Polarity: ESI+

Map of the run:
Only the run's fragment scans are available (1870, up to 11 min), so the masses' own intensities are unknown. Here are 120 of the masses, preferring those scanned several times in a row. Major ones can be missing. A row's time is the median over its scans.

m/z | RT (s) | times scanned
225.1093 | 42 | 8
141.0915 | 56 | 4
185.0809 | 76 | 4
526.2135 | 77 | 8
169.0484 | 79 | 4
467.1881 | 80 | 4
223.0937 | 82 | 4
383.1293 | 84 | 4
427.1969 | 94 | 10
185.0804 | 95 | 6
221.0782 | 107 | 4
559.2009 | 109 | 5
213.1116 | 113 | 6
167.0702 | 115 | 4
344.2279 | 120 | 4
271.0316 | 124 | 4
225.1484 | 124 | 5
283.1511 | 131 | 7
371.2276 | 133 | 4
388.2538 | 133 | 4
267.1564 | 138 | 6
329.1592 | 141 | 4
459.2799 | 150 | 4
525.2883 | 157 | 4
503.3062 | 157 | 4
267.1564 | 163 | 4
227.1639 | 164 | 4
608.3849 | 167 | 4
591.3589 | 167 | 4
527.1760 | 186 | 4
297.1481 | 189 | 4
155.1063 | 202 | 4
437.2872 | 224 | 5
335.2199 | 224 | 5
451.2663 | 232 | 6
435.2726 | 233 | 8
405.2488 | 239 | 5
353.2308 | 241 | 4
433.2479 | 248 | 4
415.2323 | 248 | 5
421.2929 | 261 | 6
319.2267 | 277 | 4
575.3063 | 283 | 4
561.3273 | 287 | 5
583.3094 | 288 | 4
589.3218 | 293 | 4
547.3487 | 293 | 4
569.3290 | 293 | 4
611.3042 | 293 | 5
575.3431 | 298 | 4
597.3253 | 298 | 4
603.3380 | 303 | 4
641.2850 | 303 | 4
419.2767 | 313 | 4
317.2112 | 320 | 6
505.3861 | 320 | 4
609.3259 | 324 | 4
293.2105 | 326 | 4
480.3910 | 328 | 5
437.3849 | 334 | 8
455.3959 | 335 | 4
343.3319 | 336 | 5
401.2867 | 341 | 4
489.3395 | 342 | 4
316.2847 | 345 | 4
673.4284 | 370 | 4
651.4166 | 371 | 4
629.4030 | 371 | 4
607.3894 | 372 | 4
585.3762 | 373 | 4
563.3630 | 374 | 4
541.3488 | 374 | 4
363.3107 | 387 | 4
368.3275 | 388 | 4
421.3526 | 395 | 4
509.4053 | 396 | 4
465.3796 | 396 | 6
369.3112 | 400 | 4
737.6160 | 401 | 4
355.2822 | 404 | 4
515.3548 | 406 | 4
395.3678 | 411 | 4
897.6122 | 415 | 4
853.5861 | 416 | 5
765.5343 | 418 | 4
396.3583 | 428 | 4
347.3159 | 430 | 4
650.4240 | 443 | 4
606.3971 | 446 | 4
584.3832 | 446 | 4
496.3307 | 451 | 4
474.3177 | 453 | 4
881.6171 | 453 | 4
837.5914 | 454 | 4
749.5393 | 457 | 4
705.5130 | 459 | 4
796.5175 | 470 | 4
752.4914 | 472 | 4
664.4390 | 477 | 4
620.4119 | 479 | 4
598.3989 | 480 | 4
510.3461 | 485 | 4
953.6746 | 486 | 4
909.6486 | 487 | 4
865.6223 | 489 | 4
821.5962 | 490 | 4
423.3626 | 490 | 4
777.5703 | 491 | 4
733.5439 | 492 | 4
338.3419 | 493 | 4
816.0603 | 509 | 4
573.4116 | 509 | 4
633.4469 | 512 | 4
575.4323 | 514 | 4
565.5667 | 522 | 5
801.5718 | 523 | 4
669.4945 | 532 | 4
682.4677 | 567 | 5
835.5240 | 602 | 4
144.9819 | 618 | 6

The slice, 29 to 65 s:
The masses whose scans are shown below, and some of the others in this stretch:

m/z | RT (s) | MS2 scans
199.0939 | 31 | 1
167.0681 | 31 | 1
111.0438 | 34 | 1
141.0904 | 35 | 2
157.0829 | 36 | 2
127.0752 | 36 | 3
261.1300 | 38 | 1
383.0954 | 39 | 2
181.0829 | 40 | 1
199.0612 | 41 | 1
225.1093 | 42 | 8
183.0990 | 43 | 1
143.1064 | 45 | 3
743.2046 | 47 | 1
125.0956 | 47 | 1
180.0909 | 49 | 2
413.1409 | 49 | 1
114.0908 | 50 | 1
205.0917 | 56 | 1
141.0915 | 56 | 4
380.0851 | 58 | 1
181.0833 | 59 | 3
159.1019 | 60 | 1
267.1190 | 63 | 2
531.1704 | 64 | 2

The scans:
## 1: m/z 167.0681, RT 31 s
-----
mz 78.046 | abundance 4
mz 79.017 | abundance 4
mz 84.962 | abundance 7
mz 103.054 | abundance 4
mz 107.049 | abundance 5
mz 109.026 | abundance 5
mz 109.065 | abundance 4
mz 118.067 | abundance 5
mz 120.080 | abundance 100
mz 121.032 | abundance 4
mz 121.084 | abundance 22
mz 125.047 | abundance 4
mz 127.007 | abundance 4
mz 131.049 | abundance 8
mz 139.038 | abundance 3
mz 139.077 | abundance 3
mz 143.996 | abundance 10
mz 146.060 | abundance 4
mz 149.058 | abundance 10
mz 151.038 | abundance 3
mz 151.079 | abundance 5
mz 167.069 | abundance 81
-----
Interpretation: Mass differences fit H2O to 149.058. No confident formula. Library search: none.

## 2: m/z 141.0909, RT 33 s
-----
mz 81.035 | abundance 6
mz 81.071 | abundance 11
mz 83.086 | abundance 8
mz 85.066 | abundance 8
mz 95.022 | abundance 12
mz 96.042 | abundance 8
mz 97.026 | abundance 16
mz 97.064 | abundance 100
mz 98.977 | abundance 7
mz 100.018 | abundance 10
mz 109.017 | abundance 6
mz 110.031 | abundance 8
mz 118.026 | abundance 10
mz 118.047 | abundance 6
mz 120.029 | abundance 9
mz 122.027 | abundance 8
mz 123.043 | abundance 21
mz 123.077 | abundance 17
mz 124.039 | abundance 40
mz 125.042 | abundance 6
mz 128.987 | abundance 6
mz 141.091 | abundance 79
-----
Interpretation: Composition C8H13O2+; not identified further.

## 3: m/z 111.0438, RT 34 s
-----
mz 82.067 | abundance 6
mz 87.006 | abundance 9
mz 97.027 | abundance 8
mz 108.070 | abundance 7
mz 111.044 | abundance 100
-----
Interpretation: Ion formula probably C6H7O2+.

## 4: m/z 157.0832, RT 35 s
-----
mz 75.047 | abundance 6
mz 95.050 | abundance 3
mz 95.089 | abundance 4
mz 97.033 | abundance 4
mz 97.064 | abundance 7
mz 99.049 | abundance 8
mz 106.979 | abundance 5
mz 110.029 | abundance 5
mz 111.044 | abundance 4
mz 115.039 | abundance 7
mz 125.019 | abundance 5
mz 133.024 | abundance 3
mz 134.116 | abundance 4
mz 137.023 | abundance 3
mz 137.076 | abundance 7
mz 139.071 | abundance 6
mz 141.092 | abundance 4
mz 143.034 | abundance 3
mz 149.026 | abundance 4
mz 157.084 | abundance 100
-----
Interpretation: Ion formula probably C6H14NaO3+. This ion alone may not settle the call.

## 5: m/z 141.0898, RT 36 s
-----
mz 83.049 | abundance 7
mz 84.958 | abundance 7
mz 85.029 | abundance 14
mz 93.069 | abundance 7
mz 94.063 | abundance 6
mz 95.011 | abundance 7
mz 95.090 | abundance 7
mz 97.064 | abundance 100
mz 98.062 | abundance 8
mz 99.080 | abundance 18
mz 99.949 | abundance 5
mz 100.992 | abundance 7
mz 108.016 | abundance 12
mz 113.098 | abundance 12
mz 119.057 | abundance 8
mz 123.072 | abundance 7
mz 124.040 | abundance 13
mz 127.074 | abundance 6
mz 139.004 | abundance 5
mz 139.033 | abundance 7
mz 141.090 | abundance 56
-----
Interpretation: Mass differences fit C2H2O to 99.080. Low-mass fragments fit 97.064 C6H9O+, 83.049 C5H7O+. No confident formula. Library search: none.

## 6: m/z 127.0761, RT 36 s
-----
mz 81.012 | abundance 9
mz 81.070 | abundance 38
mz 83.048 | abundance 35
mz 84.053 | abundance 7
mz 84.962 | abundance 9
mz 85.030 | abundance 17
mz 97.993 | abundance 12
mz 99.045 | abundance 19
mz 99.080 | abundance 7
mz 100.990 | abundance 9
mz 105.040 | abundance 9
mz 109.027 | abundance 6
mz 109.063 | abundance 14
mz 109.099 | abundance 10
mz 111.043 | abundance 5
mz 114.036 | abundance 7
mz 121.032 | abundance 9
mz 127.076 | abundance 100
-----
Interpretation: Mass differences fit CO to 99.080, C2H4 to 99.045, CH2O2 to 81.070. Low-mass fragments fit 81.070 C6H9+. No confident formula. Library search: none.

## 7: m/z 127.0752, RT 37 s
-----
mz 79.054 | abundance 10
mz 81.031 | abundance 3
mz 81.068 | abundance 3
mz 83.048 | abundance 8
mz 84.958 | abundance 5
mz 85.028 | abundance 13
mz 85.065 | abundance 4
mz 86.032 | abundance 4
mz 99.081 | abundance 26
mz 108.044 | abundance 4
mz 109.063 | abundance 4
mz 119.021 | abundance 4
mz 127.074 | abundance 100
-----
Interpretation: Composition C7H11O2+; not identified further. A better scan would help confirm this.
Peak formulas, by exact mass: 127.074 = precursor | 99.081 = C6H11O+ (loss of CO) | 85.065 = C5H9O+ (loss of C2H2O) | 85.028 = C4H5O2+ (loss of C3H6) | 79.054 = C6H7+ (loss of CH4O2)

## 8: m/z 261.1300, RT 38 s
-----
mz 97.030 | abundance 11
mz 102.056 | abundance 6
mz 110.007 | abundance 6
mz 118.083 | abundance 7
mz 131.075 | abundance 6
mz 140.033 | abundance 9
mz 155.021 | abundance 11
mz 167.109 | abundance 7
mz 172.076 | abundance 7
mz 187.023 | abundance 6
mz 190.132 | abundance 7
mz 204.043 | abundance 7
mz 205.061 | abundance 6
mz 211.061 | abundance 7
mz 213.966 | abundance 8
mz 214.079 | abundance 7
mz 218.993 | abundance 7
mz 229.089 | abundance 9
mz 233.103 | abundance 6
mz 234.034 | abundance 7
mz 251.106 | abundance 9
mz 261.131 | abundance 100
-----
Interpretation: Ion formula probably C10H22NaO6+. This ion alone may not settle the call.

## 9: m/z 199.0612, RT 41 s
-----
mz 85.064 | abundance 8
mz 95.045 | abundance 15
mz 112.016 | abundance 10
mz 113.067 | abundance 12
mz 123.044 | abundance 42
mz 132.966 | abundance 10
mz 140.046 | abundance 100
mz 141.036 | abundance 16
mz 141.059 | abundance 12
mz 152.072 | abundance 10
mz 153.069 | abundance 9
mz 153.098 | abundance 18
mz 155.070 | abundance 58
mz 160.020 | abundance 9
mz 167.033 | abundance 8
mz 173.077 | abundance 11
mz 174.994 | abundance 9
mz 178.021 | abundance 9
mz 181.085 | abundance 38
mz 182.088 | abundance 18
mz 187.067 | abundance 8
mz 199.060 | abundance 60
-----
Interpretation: Mass differences fit CO2 to 155.070. Low-mass fragments fit 155.070 C8H11O3+, 123.044 C7H7O2+. No confident formula. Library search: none.

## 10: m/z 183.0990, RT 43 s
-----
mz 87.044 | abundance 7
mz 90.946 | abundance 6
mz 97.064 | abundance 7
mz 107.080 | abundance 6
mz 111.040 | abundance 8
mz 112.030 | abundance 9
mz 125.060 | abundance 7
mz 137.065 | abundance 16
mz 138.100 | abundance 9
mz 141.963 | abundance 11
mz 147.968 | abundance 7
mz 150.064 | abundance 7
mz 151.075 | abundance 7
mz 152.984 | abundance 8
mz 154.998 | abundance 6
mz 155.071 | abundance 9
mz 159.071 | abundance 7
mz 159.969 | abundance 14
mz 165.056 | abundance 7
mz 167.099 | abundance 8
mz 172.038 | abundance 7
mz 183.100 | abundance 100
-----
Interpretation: Likely inorganic or metal-containing ion. A better scan would help confirm this.

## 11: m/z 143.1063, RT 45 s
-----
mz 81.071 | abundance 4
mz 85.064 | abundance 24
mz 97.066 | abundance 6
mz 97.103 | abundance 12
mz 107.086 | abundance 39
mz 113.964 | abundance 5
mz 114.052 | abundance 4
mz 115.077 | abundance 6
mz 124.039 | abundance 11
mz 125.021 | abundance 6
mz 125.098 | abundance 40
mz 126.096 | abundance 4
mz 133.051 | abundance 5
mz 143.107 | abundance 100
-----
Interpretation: Composition C8H15O2+; not identified further. A better scan would help confirm this.

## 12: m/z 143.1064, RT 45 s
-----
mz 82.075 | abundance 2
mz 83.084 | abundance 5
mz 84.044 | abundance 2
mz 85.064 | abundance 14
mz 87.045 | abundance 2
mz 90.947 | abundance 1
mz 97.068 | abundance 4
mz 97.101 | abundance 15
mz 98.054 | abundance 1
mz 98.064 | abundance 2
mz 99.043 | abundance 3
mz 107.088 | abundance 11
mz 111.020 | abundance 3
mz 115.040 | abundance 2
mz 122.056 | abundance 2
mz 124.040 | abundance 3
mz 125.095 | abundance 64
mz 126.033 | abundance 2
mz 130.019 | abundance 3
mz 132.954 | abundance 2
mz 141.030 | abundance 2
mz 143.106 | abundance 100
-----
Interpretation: Ion C8H15O2+, likely [M+H]+ of C8H14O2; structure open. A better scan would help confirm this.
Possible structures for C8H14O2 [M+H]+ (probability): gamma-Octanolactone, CCCCC1CCC(=O)O1, p=0.09 | 3,6-Octanedione, CCC(=O)CCC(=O)CC, p=0.04 | 6-methylheptane-2,5-dione, CC(=O)CCC(=O)C(C)C, p=0.03 | 3-methylheptane-2,6-dione, CC(=O)CCC(C)C(C)=O, p=0.03 | 2,5-Octanedione, CCCC(=O)CCC(C)=O, p=0.03 | other, p=0.78
Peak formulas, by exact mass: 143.106 = precursor | 125.095 = C8H13O+ (loss of H2O) | 99.043 = C5H7O2+ (loss of C3H8) | 97.101 = C7H13+ (loss of CH2O2) | 85.064 = C5H9O+ (loss of C3H6O) | 83.084 = C6H11+ (loss of C2H4O2)

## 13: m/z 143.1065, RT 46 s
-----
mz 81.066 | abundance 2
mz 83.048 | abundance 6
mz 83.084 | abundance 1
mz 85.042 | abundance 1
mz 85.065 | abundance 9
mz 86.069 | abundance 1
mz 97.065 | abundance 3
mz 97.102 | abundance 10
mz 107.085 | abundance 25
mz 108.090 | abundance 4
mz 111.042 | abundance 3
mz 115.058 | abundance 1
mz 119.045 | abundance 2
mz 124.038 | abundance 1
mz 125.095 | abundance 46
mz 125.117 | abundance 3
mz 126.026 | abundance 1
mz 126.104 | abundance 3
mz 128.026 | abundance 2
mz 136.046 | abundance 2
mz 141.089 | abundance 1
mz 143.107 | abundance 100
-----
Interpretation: Ion C8H15O2+, likely [M+H]+ of C8H14O2; structure open.
Peak formulas, by exact mass: 143.107 = precursor | 125.095 = C8H13O+ (loss of H2O) | 107.085 = C8H11+ (loss of 2 H2O) | 97.102 = C7H13+ (loss of CH2O2) | 97.065 = C6H9O+ (loss of C2H6O) | 85.065 = C5H9O+ (loss of C3H6O) | 83.048 = C5H7O+ (loss of C3H8O)

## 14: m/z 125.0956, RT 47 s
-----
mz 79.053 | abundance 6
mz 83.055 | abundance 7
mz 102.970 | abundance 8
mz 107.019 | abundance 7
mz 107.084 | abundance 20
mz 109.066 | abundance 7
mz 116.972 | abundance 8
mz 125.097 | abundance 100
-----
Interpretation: Composition C8H13O+; not identified further. A better scan would help confirm this.

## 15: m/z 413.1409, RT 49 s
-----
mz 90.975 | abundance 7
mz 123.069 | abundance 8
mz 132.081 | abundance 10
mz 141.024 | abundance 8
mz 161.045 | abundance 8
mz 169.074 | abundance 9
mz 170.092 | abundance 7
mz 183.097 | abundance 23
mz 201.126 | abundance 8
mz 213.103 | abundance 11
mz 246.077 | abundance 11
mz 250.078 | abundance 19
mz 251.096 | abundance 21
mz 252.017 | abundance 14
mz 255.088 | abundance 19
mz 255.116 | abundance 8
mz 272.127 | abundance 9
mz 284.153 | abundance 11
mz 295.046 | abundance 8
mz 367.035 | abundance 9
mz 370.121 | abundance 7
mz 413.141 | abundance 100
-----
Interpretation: Ion formula probably C17H26NaO10+. This ion alone may not settle the call.

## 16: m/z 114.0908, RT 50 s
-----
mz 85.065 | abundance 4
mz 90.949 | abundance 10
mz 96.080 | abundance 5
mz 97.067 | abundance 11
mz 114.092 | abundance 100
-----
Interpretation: Composition C6H12NO+; not identified further. A better scan would help confirm this.

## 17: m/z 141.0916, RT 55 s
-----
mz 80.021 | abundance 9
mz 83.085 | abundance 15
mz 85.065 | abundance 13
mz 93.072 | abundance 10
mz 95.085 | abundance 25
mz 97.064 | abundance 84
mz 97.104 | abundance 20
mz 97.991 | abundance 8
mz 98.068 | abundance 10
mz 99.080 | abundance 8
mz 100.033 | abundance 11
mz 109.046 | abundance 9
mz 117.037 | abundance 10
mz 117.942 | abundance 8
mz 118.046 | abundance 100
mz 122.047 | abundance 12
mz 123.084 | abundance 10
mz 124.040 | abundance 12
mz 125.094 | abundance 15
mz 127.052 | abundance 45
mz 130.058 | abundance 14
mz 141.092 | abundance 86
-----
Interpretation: Mass differences fit CH2O2 to 95.085. Low-mass fragments fit 95.085 C7H11+. No confident formula. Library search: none.

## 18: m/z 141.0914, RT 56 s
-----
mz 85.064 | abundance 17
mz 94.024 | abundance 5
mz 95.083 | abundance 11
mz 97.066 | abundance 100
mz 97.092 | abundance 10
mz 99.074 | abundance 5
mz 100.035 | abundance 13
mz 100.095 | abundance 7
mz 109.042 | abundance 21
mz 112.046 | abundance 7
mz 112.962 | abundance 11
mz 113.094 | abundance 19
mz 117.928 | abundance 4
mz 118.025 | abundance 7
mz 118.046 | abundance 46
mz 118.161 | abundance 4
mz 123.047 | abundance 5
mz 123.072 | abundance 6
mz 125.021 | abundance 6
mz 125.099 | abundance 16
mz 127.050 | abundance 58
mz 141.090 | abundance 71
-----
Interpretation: Composition C8H13O2+; not identified further. A better scan would help confirm this.

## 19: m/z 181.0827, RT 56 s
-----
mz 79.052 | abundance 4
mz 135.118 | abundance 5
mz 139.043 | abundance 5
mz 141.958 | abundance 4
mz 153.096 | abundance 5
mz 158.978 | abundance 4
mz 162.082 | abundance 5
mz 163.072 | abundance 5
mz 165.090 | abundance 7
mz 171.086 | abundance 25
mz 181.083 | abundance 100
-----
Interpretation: Ion formula probably C8H14NaO3+. A better scan would help confirm this.

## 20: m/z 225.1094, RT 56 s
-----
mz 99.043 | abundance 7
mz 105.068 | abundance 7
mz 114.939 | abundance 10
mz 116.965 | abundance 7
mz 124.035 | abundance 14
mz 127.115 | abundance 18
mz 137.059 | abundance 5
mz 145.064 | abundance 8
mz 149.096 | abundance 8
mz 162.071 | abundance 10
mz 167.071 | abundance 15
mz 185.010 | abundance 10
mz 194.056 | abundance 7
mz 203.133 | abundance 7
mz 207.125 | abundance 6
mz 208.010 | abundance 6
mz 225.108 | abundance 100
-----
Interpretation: Ion formula probably C10H18NaO4+. A better scan would help confirm this.

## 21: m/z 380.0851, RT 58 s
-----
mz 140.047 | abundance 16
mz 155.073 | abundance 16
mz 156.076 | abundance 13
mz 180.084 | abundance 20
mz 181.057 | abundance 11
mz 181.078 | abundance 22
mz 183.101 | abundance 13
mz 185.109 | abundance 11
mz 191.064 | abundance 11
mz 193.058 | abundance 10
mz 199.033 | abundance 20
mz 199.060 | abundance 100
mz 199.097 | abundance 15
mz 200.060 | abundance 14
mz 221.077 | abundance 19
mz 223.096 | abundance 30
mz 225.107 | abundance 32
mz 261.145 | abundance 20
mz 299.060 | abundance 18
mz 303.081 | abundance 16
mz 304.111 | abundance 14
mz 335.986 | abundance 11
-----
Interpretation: Low-mass fragments fit 156.076 C6H10N3O2+. No confident formula. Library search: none.

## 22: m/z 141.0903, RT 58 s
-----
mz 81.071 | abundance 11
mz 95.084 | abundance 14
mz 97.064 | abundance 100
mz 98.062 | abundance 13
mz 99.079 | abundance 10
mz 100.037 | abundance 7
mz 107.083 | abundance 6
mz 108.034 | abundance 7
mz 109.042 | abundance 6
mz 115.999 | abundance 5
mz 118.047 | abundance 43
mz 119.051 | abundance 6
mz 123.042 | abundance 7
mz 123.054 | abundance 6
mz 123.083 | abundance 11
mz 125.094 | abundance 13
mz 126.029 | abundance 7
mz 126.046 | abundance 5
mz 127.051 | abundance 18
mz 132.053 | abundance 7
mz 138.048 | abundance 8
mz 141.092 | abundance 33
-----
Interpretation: Composition C8H13O2+; not identified further. A better scan would help confirm this.
Peak formulas, by exact mass: 141.092 = precursor | 99.079 = C6H11O+ (loss of C2H2O) | 97.064 = C6H9O+ (loss of C2H4O) | 95.084 = C7H11+ (loss of CH2O2)

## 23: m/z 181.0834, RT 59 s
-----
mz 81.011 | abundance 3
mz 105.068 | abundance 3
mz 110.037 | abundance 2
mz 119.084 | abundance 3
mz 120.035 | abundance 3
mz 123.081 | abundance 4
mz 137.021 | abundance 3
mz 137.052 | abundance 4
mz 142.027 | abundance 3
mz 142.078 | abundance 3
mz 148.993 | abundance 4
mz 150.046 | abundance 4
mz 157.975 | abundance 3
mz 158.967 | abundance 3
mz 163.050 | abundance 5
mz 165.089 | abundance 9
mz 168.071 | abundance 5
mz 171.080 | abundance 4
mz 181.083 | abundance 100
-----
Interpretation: Ion formula probably C8H14NaO3+. A better scan would help confirm this.

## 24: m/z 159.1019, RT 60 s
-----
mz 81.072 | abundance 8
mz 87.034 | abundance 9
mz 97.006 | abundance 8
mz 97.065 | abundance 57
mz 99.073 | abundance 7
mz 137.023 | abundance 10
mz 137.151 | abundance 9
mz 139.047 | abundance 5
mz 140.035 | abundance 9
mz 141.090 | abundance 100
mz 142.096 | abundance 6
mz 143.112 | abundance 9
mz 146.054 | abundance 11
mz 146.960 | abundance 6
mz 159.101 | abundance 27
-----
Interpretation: Composition C8H15O3+; not identified further. A better scan would help confirm this.

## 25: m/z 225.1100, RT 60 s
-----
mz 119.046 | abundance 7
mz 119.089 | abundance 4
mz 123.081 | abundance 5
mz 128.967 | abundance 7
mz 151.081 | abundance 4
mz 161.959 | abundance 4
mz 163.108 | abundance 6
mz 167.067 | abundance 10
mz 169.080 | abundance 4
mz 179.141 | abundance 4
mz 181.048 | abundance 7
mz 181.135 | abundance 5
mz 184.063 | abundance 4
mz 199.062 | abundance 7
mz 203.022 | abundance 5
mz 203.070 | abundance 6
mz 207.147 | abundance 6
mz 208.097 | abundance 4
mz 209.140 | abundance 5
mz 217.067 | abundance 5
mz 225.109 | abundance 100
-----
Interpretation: Ion formula probably C10H18NaO4+. A better scan would help confirm this.

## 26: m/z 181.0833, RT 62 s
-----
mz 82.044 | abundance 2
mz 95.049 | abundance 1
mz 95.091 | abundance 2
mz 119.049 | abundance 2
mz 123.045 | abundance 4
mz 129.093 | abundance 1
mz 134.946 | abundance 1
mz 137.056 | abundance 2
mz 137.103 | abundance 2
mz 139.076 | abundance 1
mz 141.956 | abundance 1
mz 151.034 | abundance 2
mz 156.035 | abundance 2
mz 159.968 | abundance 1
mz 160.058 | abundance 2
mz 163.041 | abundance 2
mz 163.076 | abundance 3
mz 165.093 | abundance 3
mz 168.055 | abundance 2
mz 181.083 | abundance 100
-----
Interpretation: Ion formula probably C8H14NaO3+. A better scan would help confirm this.

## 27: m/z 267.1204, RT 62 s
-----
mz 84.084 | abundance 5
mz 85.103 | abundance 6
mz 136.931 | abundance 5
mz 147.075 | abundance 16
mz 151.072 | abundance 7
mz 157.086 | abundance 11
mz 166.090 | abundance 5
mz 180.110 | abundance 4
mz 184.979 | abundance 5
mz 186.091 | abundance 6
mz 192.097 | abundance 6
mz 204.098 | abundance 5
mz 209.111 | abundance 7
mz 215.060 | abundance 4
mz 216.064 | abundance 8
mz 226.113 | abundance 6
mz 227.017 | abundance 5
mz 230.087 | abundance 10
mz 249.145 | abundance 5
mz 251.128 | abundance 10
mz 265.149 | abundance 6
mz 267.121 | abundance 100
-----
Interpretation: Ion formula probably C12H20NaO5+. The call may need more than this one scan.

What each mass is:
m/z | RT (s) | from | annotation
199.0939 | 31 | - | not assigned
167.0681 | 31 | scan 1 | not assigned
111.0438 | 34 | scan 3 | tentatively C6H7O2+
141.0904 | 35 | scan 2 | probably C8H13O2+
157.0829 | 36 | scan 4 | tentatively C6H14NaO3+
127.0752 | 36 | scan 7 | probably C7H11O2+
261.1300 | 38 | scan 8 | tentatively C10H22NaO6+
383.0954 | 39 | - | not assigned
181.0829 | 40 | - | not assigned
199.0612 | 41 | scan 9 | not assigned
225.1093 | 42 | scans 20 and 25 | tentatively C10H18NaO4+
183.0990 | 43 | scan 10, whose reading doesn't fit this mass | not assigned
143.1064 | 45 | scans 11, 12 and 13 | probably C8H14O2 [M+H]+
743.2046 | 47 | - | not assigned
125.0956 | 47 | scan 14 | probably C8H13O+
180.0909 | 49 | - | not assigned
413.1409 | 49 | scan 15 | tentatively C17H26NaO10+
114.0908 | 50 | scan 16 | probably C6H12NO+
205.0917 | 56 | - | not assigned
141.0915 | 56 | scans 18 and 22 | probably C8H13O2+
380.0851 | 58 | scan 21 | not assigned
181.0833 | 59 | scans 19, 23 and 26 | tentatively C8H14NaO3+
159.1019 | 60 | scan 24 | probably C8H15O3+
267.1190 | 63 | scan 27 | tentatively C12H20NaO5+
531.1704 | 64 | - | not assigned